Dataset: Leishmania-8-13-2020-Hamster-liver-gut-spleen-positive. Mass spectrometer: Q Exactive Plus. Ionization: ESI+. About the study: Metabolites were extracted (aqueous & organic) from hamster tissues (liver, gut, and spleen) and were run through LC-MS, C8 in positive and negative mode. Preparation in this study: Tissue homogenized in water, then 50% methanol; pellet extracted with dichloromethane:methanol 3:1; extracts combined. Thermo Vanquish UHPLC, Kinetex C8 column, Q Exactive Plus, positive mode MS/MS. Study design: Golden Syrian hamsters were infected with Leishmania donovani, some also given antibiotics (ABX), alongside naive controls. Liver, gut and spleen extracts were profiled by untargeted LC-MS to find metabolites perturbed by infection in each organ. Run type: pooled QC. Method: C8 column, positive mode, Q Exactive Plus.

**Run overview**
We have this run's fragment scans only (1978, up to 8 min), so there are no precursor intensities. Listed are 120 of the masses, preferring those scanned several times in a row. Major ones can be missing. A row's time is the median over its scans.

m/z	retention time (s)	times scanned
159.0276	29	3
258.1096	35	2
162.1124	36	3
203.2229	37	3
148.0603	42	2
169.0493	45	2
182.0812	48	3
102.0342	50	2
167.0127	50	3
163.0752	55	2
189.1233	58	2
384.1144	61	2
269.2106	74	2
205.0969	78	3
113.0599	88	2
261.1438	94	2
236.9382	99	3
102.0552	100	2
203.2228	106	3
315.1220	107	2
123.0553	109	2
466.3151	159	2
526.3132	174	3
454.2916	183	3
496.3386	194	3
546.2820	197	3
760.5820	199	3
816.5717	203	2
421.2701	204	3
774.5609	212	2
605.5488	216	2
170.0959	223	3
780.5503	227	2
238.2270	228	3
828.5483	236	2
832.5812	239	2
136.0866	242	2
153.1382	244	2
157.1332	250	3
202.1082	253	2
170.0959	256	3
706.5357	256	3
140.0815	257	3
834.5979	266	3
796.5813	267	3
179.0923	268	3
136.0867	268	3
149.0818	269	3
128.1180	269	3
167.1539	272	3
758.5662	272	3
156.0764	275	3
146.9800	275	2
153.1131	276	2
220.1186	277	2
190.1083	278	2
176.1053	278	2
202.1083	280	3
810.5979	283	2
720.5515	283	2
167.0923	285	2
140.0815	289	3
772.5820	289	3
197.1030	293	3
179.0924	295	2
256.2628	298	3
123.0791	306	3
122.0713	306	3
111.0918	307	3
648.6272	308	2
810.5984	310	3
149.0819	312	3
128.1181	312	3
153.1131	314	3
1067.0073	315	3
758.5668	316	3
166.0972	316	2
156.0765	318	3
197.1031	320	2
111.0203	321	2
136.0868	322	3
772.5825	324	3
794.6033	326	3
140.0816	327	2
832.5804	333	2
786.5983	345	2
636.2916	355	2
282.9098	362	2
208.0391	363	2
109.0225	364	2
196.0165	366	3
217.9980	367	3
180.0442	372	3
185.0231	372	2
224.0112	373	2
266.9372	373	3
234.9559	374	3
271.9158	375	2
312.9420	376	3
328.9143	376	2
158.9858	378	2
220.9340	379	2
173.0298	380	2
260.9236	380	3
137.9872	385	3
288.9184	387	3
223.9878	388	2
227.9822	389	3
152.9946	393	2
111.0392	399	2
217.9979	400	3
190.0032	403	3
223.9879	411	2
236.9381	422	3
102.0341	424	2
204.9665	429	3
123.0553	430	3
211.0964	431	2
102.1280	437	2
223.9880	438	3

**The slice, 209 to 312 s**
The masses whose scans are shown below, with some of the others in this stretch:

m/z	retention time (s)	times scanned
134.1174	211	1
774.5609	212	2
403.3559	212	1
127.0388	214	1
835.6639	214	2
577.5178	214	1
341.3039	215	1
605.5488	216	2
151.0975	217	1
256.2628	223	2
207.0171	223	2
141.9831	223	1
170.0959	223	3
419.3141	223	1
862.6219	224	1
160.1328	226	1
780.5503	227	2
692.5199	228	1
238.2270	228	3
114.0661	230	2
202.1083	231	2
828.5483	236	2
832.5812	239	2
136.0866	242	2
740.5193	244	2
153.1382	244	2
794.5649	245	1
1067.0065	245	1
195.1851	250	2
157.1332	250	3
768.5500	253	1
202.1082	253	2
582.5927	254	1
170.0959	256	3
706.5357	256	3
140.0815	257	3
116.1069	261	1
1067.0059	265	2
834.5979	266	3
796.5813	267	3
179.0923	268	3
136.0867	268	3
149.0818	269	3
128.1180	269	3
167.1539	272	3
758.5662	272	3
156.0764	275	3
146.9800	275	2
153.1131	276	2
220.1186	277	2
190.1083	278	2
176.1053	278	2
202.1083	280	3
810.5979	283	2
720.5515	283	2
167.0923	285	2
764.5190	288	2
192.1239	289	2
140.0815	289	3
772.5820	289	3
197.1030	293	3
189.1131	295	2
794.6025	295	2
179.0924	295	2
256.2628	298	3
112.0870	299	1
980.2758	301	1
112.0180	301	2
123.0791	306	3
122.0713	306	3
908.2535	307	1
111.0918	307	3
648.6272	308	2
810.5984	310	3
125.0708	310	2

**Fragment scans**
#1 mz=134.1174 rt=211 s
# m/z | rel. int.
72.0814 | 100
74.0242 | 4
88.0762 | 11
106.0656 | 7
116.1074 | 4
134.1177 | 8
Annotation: Likely formula C6H15NO2 ([M+H]+, ion C6H16NO2+). Estimated probability 0.95.
Structure candidates for C6H15NO2 [M+H]+, most likely first:
- 2-(propylamino)propane-1,1-diol, CCCNC(C)C(O)O: 10%
- something else: 90%
Peak assignments:
- m/z 134.1177 C6H16NO2+ precursor
- m/z 116.1074 C6H14NO+ (H2O lost)
- m/z 88.0762 C4H10NO+ (C2H6O lost)
- m/z 72.0814 C4H10N+ (C2H6O2 lost)

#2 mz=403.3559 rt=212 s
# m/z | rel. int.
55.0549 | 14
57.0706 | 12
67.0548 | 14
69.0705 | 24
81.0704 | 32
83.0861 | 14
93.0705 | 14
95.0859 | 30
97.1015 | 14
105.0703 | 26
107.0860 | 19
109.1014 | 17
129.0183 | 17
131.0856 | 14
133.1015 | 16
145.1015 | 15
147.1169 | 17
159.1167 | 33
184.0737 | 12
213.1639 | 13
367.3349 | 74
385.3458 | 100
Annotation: Likely formula C27H46O2 ([M+H]+, ion C27H47O2+). Estimated probability 0.82.
Structure candidates for C27H46O2 [M+H]+, most likely first:
- CC(C)CCCC(C)C1CCC2C3CC4OC45CC(O)CCC5(C)C3CCC12C: 24%
- 4beta-hydroxy-cholesterol (LMST01010014), CC(C)CCCC(C)C1CCC2C3CC=C4C(O)C(O)CCC4(C)C3CCC12C: 12%
- 5Alpha-Cholestan-3Beta-Ol-6-One, CC(C)CCCC(C)C1CCC2C3CC(=O)C4CC(O)CCC4(C)C3CCC12C: 7%
- CC(C)CCCC(C)C1CC(O)C2C3=C(CCC12C)C1(C)CCC(O)CC1CC3: 5%
- CC(C)CCCC(C)C1CCC2C3CC(=O)C4CCC(O)CC4(C)C3CCC12C: 3%
- something else: 49%
Peak assignments:
- m/z 385.3458 C27H45O+ (H2O lost)
- m/z 213.1639 C16H21+
- m/z 159.1167 C12H15+
- m/z 147.1169 C11H15+
- m/z 145.1015 C11H13+
- m/z 133.1015 C10H13+
- m/z 131.0856 C10H11+
- m/z 109.1014 C8H13+
- m/z 107.0860 C8H11+
- m/z 105.0703 C8H9+
- m/z 97.1015 C7H13+
- m/z 95.0859 C7H11+
- m/z 93.0705 C7H9+
- m/z 83.0861 C6H11+
- m/z 81.0704 C6H9+
- m/z 69.0705 C5H9+
- m/z 67.0548 C5H7+
- m/z 57.0706 C4H9+
- m/z 55.0549 C4H7+

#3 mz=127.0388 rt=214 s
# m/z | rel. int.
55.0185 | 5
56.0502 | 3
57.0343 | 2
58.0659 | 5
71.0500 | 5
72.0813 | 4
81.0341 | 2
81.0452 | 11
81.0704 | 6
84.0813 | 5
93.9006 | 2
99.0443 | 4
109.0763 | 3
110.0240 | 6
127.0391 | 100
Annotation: Precursor loses CO to 99.0443, CH2O2 to 81.0341. Fragments with one fitting formula: 99.0443 C5H7O2+, 81.0452 C4H5N2+, 81.0341 C5H5O+, 71.0500 C4H7O+, 57.0343 C3H5O+, 55.0185 C3H3O+.

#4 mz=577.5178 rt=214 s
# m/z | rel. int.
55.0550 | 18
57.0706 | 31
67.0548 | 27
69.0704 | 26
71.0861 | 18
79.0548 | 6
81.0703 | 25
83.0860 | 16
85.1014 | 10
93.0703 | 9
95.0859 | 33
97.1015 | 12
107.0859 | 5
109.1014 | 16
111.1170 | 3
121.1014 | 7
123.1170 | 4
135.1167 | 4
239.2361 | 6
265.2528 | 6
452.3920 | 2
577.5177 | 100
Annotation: Composition C37H69O4+; not identified further. Estimated probability 1.00.
Peak assignments:
- m/z 577.5177 C37H69O4+ precursor
- m/z 265.2528 C18H33O+
- m/z 135.1167 C10H15+
- m/z 123.1170 C9H15+
- m/z 121.1014 C9H13+
- m/z 111.1170 C8H15+
- m/z 109.1014 C8H13+
- m/z 107.0859 C8H11+
- m/z 97.1015 C7H13+
- m/z 95.0859 C7H11+
- m/z 93.0703 C7H9+
- m/z 85.1014 C6H13+
- m/z 83.0860 C6H11+
- m/z 81.0703 C6H9+
- m/z 79.0548 C6H7+
- m/z 71.0861 C5H11+
- m/z 69.0704 C5H9+
- m/z 67.0548 C5H7+
- m/z 57.0706 C4H9+
- m/z 55.0550 C4H7+

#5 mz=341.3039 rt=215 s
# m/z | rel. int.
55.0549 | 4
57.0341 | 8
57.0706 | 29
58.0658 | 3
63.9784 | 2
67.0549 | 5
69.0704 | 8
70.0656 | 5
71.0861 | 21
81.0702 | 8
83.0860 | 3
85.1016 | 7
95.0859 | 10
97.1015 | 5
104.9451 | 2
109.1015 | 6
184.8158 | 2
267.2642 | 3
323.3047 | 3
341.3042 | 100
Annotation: Formula only (level 4): ion C21H41O3+; adduct uncertain.
Peak assignments:
- m/z 341.3042 C21H41O3+ precursor
- m/z 109.1015 C8H13+
- m/z 97.1015 C7H13+
- m/z 95.0859 C7H11+
- m/z 85.1016 C6H13+
- m/z 83.0860 C6H11+
- m/z 81.0702 C6H9+
- m/z 71.0861 C5H11+
- m/z 69.0704 C5H9+
- m/z 67.0549 C5H7+
- m/z 57.0706 C4H9+
- m/z 57.0341 C3H5O+
- m/z 55.0549 C4H7+

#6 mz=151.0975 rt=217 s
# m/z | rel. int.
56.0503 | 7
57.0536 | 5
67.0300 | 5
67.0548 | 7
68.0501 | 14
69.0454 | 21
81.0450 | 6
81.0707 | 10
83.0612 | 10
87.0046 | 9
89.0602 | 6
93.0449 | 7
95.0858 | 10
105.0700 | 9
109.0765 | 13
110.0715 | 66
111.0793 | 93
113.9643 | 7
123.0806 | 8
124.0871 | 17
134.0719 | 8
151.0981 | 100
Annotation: Composition C7H11N4+; not identified further. Estimated probability 0.99.
Peak assignments:
- m/z 151.0981 C7H11N4+ precursor
- m/z 134.0719 C7H8N3+ (NH3 lost)
- m/z 124.0871 C6H10N3+ (HCN lost)
- m/z 110.0715 C5H8N3+ (C2H3N lost)
- m/z 109.0765 C6H9N2+ (CH2N2 lost)
- m/z 93.0449 C5H5N2+ (C2H6N2 lost)
- m/z 83.0612 C4H7N2+ (C3H4N2 lost)
- m/z 81.0450 C4H5N2+ (C3H6N2 lost)
- m/z 69.0454 C3H5N2+ (C4H6N2 lost)
- m/z 68.0501 C4H6N+ (C3H5N3 lost)
- m/z 67.0548 C5H7+ (C2H4N4 lost)
- m/z 67.0300 C3H3N2+ (C4H8N2 lost)
- m/z 56.0503 C3H6N+ (C4H5N3 lost)

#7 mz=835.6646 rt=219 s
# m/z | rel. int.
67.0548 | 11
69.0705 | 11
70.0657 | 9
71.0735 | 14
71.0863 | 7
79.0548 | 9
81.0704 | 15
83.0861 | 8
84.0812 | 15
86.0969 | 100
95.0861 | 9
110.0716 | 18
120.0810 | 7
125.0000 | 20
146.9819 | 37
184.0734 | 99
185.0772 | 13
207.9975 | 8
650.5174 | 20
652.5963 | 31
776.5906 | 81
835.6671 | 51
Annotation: Composition C47H93N2NaO6P+; not identified further. Estimated probability 0.92.
Peak assignments:
- m/z 835.6671 C47H93N2NaO6P+ precursor
- m/z 146.9819 C2H5NaO4P+
- m/z 120.0810 C8H10N+
- m/z 95.0861 C7H11+
- m/z 86.0969 C5H12N+
- m/z 84.0812 C5H10N+
- m/z 83.0861 C6H11+
- m/z 81.0704 C6H9+
- m/z 79.0548 C6H7+
- m/z 71.0863 C5H11+
- m/z 70.0657 C4H8N+
- m/z 69.0705 C5H9+
- m/z 67.0548 C5H7+

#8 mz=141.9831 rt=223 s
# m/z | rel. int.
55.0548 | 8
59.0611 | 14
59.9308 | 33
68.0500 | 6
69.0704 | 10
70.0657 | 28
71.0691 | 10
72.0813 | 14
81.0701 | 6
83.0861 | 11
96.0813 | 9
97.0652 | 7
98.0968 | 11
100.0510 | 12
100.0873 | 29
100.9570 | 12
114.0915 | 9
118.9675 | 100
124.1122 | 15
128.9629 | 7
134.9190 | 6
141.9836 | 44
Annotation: Unassigned.

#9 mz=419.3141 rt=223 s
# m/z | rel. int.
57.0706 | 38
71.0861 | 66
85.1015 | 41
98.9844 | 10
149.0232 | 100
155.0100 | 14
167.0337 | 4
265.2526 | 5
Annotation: Level 4: C26H42O4 | [M+H]+.
Peak assignments:
- m/z 265.2526 C18H33O+ (C8H10O3 lost)
- m/z 167.0337 C8H7O4+
- m/z 149.0232 C8H5O3+
- m/z 85.1015 C6H13+
- m/z 71.0861 C5H11+
- m/z 57.0706 C4H9+

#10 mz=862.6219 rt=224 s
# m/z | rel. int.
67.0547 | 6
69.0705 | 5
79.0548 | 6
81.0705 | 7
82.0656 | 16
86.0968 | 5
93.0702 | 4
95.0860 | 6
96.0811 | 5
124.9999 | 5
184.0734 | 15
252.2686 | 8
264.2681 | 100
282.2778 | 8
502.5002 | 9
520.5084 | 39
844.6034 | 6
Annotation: Likely formula C46H87NO13 ([M+H]+, ion C46H88NO13+). Estimated probability 0.97.
Peak assignments:
- m/z 520.5084 C34H66NO2+
- m/z 502.5002 C34H64NO+
- m/z 264.2681 C18H34N+
- m/z 252.2686 C17H34N+
- m/z 96.0811 C6H10N+
- m/z 95.0860 C7H11+
- m/z 93.0702 C7H9+
- m/z 86.0968 C5H12N+
- m/z 82.0656 C5H8N+
- m/z 81.0705 C6H9+
- m/z 79.0548 C6H7+
- m/z 69.0705 C5H9+
- m/z 67.0547 C5H7+

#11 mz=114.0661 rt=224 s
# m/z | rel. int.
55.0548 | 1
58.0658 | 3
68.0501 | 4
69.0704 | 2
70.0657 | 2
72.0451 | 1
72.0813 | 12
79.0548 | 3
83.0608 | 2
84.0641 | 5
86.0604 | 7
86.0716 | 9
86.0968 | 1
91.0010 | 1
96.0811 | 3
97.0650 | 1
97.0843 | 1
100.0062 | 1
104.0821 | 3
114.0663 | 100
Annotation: Composition C4H8N3O+; not identified further. This scan alone may not settle the call.

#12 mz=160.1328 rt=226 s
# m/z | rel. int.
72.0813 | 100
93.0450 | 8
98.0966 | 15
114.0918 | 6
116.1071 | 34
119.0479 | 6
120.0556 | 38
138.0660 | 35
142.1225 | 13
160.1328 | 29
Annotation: Composition C8H18NO2+; not identified further. Estimated probability 0.99.
Peak assignments:
- m/z 160.1328 C8H18NO2+ precursor
- m/z 142.1225 C8H16NO+ (H2O lost)
- m/z 116.1071 C6H14NO+ (C2H4O lost)
- m/z 114.0918 C6H12NO+ (C2H6O lost)
- m/z 98.0966 C6H12N+ (C2H6O2 lost)
- m/z 72.0813 C4H10N+ (C4H8O2 lost)

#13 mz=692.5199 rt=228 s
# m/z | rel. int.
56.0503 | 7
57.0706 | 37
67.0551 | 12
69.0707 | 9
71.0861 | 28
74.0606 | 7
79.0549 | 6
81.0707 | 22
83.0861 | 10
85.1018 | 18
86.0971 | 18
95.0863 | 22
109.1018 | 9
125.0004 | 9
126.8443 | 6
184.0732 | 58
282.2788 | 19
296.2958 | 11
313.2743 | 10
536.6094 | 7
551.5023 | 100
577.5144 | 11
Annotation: Composition C37H75NO8P+; not identified further. Estimated probability 1.00.
Peak assignments:
- m/z 551.5023 C35H67O4+ (C2H8NO4P lost)
- m/z 313.2743 C19H37O3+
- m/z 296.2958 C19H38NO+
- m/z 282.2788 C18H36NO+
- m/z 184.0732 C5H15NO4P+
- m/z 125.0004 C2H6O4P+
- m/z 109.1018 C8H13+
- m/z 95.0863 C7H11+
- m/z 86.0971 C5H12N+
- m/z 85.1018 C6H13+
- m/z 83.0861 C6H11+
- m/z 81.0707 C6H9+
- m/z 79.0549 C6H7+
- m/z 74.0606 C3H8NO+
- m/z 71.0861 C5H11+
- m/z 69.0707 C5H9+
- m/z 67.0551 C5H7+
- m/z 57.0706 C4H9+
- m/z 56.0503 C3H6N+

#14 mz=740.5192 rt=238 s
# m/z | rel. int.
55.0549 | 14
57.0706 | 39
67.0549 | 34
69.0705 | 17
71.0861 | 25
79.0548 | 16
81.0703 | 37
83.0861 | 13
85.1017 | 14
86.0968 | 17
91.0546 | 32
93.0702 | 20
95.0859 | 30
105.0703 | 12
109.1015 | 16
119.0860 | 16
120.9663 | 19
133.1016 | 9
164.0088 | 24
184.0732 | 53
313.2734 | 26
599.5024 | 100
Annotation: Composition C41H75NO8P+; not identified further. This scan alone may not settle the call. Estimated probability 0.95.
Peak assignments:
- m/z 599.5024 C39H67O4+ (C2H8NO4P lost)
- m/z 313.2734 C19H37O3+
- m/z 184.0732 C5H15NO4P+
- m/z 133.1016 C10H13+
- m/z 119.0860 C9H11+
- m/z 109.1015 C8H13+
- m/z 105.0703 C8H9+
- m/z 95.0859 C7H11+
- m/z 93.0702 C7H9+
- m/z 91.0546 C7H7+
- m/z 86.0968 C5H12N+
- m/z 85.1017 C6H13+
- m/z 83.0861 C6H11+
- m/z 81.0703 C6H9+
- m/z 79.0548 C6H7+
- m/z 71.0861 C5H11+
- m/z 69.0705 C5H9+
- m/z 67.0549 C5H7+
- m/z 57.0706 C4H9+
- m/z 55.0549 C4H7+

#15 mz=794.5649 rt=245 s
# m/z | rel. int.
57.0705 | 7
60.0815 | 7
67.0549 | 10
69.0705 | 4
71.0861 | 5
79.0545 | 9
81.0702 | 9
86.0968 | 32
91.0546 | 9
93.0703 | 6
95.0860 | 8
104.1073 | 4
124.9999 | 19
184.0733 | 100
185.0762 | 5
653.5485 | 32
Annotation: Composition C45H81NO8P+; not identified further. Estimated probability 0.95.
Peak assignments:
- m/z 184.0733 C5H15NO4P+
- m/z 124.9999 C2H6O4P+
- m/z 104.1073 C5H14NO+
- m/z 95.0860 C7H11+
- m/z 93.0703 C7H9+
- m/z 91.0546 C7H7+
- m/z 86.0968 C5H12N+
- m/z 81.0702 C6H9+
- m/z 79.0545 C6H7+
- m/z 71.0861 C5H11+
- m/z 69.0705 C5H9+
- m/z 67.0549 C5H7+
- m/z 60.0815 C3H10N+
- m/z 57.0705 C4H9+

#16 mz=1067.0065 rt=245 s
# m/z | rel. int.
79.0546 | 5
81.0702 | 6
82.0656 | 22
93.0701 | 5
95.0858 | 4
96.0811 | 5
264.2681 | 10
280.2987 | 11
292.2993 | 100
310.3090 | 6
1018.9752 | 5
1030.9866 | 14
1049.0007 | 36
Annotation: Likely formula C70H131NO5 ([M+H]+, ion C70H132NO5+). Estimated probability 0.97.
Structure candidates for C70H131NO5 [M+H]+, most likely first:
- CCCCCCCCC=CCCCCCCCCCC(=O)OCCCCCCCCCCCC=CCC=CCCCCCCCCCCCCCC(=O)NC(CO)C(O)C=CCCCCCCCCCCCCCCC: 9%
- CCCCCCCCC=CCCCCCCCCCCCC(=O)OCCCCCCCCCCCC=CCC=CCCCCCCCCCCCC(=O)NC(CO)C(O)C=CCCCCCCCCCCCCCCC: 7%
- CCCCCC=CCC=CCCCCCCCC(=O)OCCCCCCCCCCCCCCC=CCCCCCCCCCCCCCCCC(=O)NC(CO)C(O)C=CCCCCCCCCCCCCCCC: 6%
- something else: 78%
Peak assignments:
- m/z 1049.0007 C70H130NO4+ (H2O lost)
- m/z 1030.9866 C70H128NO3+ (2 H2O lost)
- m/z 292.2993 C20H38N+
- m/z 264.2681 C18H34N+
- m/z 96.0811 C6H10N+
- m/z 95.0858 C7H11+
- m/z 93.0701 C7H9+
- m/z 82.0656 C5H8N+
- m/z 81.0702 C6H9+
- m/z 79.0546 C6H7+

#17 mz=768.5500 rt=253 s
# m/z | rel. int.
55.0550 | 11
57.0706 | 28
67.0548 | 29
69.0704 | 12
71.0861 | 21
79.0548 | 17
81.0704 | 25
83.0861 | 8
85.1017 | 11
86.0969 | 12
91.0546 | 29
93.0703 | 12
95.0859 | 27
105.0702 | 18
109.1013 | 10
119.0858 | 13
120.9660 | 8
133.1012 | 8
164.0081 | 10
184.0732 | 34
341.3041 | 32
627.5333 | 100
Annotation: Composition C43H79NO8P+; not identified further. Estimated probability 0.99.
Peak assignments:
- m/z 627.5333 C41H71O4+ (C2H8NO4P lost)
- m/z 184.0732 C5H15NO4P+
- m/z 133.1012 C10H13+
- m/z 119.0858 C9H11+
- m/z 109.1013 C8H13+
- m/z 105.0702 C8H9+
- m/z 95.0859 C7H11+
- m/z 93.0703 C7H9+
- m/z 91.0546 C7H7+
- m/z 86.0969 C5H12N+
- m/z 85.1017 C6H13+
- m/z 83.0861 C6H11+
- m/z 81.0704 C6H9+
- m/z 79.0548 C6H7+
- m/z 71.0861 C5H11+
- m/z 69.0704 C5H9+
- m/z 67.0548 C5H7+
- m/z 57.0706 C4H9+
- m/z 55.0550 C4H7+

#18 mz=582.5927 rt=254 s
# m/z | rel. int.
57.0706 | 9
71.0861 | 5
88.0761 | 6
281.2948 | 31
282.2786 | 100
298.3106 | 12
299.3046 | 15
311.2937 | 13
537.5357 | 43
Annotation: Best ion formula, uncertain: C36H76N3O2+. Estimated probability 0.58.
Structure candidates for C36H72N2O2 [M+NH4]+, most likely first:
- N-[2-(hexadecanoylamino)ethyl]octadecanamide, CCCCCCCCCCCCCCCCCC(=O)NCCNC(=O)CCCCCCCCCCCCCCC: 16%
- something else: 84%
Peak assignments:
- m/z 537.5357 C34H69N2O2+ (C2H7N lost)
- m/z 298.3106 C19H40NO+
- m/z 282.2786 C18H36NO+
- m/z 281.2948 C18H37N2+
- m/z 88.0761 C4H10NO+
- m/z 71.0861 C5H11+
- m/z 57.0706 C4H9+

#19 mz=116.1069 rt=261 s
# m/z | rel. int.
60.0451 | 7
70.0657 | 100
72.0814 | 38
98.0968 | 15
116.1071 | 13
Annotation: Composition C6H14NO+; not identified further. Estimated probability 1.00.
Peak assignments:
- m/z 116.1071 C6H14NO+ precursor
- m/z 98.0968 C6H12N+ (H2O lost)
- m/z 72.0814 C4H10N+ (C2H4O lost)
- m/z 70.0657 C4H8N+ (C2H6O lost)
- m/z 60.0451 C2H6NO+ (C4H8 lost)

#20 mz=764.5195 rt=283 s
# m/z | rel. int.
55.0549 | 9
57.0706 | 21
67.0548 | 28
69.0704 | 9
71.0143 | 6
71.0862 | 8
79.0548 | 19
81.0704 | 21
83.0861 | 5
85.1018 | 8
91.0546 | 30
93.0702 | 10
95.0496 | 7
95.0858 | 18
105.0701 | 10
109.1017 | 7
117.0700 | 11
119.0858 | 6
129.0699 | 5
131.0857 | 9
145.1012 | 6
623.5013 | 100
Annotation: phosphatidylethanolamine; PE 38:6; C43H74NO8P; [M+H]+.
Peak assignments:
- m/z 145.1012 C11H13+
- m/z 131.0857 C10H11+
- m/z 129.0699 C10H9+
- m/z 119.0858 C9H11+
- m/z 117.0700 C9H9+
- m/z 109.1017 C8H13+
- m/z 105.0701 C8H9+
- m/z 95.0858 C7H11+
- m/z 95.0496 C6H7O+
- m/z 93.0702 C7H9+
- m/z 91.0546 C7H7+
- m/z 85.1018 C6H13+
- m/z 83.0861 C6H11+
- m/z 81.0704 C6H9+
- m/z 79.0548 C6H7+
- m/z 71.0862 C5H11+
- m/z 69.0704 C5H9+
- m/z 67.0548 C5H7+
- m/z 57.0706 C4H9+
- m/z 55.0549 C4H7+

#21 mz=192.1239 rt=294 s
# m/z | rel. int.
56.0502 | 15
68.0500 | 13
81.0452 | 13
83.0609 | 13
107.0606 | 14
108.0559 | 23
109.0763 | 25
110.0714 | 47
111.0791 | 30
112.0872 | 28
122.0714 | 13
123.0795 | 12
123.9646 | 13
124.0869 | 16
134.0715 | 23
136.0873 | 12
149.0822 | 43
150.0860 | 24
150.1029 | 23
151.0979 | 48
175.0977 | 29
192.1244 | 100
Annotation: Composition C9H14N5+; not identified further. Estimated probability 0.99.
Peak assignments:
- m/z 192.1244 C9H14N5+ precursor
- m/z 175.0977 C9H11N4+ (NH3 lost)
- m/z 151.0979 C7H11N4+ (C2H3N lost)
- m/z 150.1029 C8H12N3+ (CH2N2 lost)
- m/z 149.0822 C7H9N4+ (C2H5N lost)
- m/z 136.0873 C7H10N3+ (C2H4N2 lost)
- m/z 134.0715 C7H8N3+ (C2H6N2 lost)
- m/z 124.0869 C6H10N3+ (C3H4N2 lost)
- m/z 123.0795 C6H9N3+•
- m/z 122.0714 C6H8N3+ (C3H6N2 lost)
- m/z 112.0872 C5H10N3+ (C4H4N2 lost)
- m/z 110.0714 C5H8N3+ (C4H6N2 lost)
- m/z 109.0763 C6H9N2+ (C3H5N3 lost)
- m/z 108.0559 C5H6N3+ (C4H8N2 lost)
- m/z 107.0606 C6H7N2+ (C3H7N3 lost)
- m/z 83.0609 C4H7N2+ (C5H7N3 lost)
- m/z 81.0452 C4H5N2+ (C5H9N3 lost)
- m/z 68.0500 C4H6N+ (C5H8N4 lost)
- m/z 56.0502 C3H6N+ (C6H8N4 lost)

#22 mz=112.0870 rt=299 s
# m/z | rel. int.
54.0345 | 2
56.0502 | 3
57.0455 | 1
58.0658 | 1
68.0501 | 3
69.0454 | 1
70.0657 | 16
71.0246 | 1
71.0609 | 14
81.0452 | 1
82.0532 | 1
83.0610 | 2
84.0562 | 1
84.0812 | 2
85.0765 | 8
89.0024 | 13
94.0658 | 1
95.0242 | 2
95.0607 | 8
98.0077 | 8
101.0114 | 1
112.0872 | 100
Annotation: Composition C5H10N3+; not identified further. Estimated probability 1.00.
Peak assignments:
- m/z 112.0872 C5H10N3+ precursor
- m/z 95.0607 C5H7N2+ (NH3 lost)
- m/z 85.0765 C4H9N2+ (HCN lost)
- m/z 84.0562 C3H6N3+ (C2H4 lost)
- m/z 83.0610 C4H7N2+ (CH3N lost)
- m/z 81.0452 C4H5N2+ (CH5N lost)
- m/z 71.0609 C3H7N2+ (C2H3N lost)
- m/z 70.0657 C4H8N+ (CH2N2 lost)
- m/z 69.0454 C3H5N2+ (C2H5N lost)
- m/z 68.0501 C4H6N+ (CH4N2 lost)
- m/z 58.0658 C3H8N+ (C2H2N2 lost)
- m/z 57.0455 C2H5N2+ (C3H5N lost)
- m/z 56.0502 C3H6N+ (C2H4N2 lost)
- m/z 54.0345 C3H4N+ (C2H6N2 lost)

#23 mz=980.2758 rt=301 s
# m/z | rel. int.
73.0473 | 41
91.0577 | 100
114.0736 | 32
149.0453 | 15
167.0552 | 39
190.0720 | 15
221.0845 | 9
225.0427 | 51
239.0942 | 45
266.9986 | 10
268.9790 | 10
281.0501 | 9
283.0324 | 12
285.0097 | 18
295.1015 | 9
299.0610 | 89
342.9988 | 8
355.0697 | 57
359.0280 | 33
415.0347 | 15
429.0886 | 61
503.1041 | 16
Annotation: Likely siloxane background ion. Estimated probability 0.95.

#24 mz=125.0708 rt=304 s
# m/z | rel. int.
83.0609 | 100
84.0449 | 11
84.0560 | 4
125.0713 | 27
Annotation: Likely formula C6H8N2O ([M+H]+, ion C6H9N2O+). Estimated probability 0.79.
Peak assignments:
- m/z 125.0713 C6H9N2O+ precursor
- m/z 84.0449 C4H6NO+ (C2H3N lost)
- m/z 83.0609 C4H7N2+ (C2H2O lost)

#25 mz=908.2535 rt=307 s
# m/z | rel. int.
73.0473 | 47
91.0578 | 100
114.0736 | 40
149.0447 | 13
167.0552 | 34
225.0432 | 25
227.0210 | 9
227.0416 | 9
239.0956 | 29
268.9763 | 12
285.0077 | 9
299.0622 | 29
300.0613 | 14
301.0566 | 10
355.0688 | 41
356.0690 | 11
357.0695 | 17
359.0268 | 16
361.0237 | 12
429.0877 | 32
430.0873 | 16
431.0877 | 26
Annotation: Likely siloxane background ion. Estimated probability 0.95.

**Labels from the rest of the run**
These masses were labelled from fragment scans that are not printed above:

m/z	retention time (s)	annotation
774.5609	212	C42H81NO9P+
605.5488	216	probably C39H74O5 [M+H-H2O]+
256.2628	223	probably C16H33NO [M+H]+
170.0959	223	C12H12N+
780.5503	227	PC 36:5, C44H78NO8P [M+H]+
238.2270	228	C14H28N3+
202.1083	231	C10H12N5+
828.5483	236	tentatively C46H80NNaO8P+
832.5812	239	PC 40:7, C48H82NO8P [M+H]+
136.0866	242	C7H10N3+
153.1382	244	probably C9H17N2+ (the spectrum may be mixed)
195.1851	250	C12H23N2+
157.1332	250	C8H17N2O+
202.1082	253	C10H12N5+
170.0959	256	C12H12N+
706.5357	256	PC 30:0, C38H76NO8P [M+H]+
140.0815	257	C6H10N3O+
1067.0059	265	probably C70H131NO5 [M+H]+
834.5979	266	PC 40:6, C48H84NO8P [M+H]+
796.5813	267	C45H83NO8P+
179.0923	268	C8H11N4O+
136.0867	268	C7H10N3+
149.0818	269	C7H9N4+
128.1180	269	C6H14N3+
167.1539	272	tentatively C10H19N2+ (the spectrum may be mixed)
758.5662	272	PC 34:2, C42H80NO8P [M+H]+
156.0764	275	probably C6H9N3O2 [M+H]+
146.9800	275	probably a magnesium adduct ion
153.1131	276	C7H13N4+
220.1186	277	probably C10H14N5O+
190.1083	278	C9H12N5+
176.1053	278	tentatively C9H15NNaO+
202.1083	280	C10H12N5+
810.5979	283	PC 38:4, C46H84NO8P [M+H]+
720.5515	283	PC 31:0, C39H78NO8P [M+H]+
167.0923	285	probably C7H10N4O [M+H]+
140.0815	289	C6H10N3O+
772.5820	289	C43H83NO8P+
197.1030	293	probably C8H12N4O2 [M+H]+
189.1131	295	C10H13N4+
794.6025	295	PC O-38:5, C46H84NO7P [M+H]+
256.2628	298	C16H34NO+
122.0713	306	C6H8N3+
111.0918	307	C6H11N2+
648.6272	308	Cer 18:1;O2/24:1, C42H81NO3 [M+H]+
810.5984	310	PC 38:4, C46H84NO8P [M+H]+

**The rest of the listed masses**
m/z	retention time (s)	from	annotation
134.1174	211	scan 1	probably C6H15NO2 [M+H]+
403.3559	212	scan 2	probably C27H46O2 [M+H]+
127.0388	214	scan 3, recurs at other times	unlabelled (perhaps background, or a peak's tail)
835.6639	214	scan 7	C47H93N2NaO6P+
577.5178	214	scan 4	C37H69O4+
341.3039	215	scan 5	C21H41O3+
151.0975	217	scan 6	C7H11N4+
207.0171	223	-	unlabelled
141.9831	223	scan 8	unlabelled
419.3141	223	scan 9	probably C26H42O4 [M+H]+
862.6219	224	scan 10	probably C46H87NO13 [M+H]+
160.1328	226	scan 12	C8H18NO2+
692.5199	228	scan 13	C37H75NO8P+
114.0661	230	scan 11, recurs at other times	probably C4H8N3O+ (perhaps background, or a peak's tail)
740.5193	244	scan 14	probably C41H75NO8P+
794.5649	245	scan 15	C45H81NO8P+
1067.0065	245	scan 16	probably C70H131NO5 [M+H]+
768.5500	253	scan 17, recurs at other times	C43H79NO8P+ (perhaps background, or a peak's tail)
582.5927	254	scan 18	tentatively C36H76N3O2+
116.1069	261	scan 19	C6H14NO+
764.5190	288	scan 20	PE 38:6, C43H74NO8P [M+H]+
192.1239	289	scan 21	C9H14N5+
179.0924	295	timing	probably [M+H-H2O]+ of the molecule that gives 197.1030 (C8H12N4O2)
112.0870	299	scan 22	C5H10N3+
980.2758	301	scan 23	probably a siloxane background ion
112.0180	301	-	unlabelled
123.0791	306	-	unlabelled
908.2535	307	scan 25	probably a siloxane background ion
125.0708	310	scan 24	probably C6H8N2O [M+H]+

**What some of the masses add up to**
- At 293 s, 2 masses probably come from one molecule, C8H12N4O2: 197.1030 [M+H]+ and 179.0924 [M+H-H2O]+.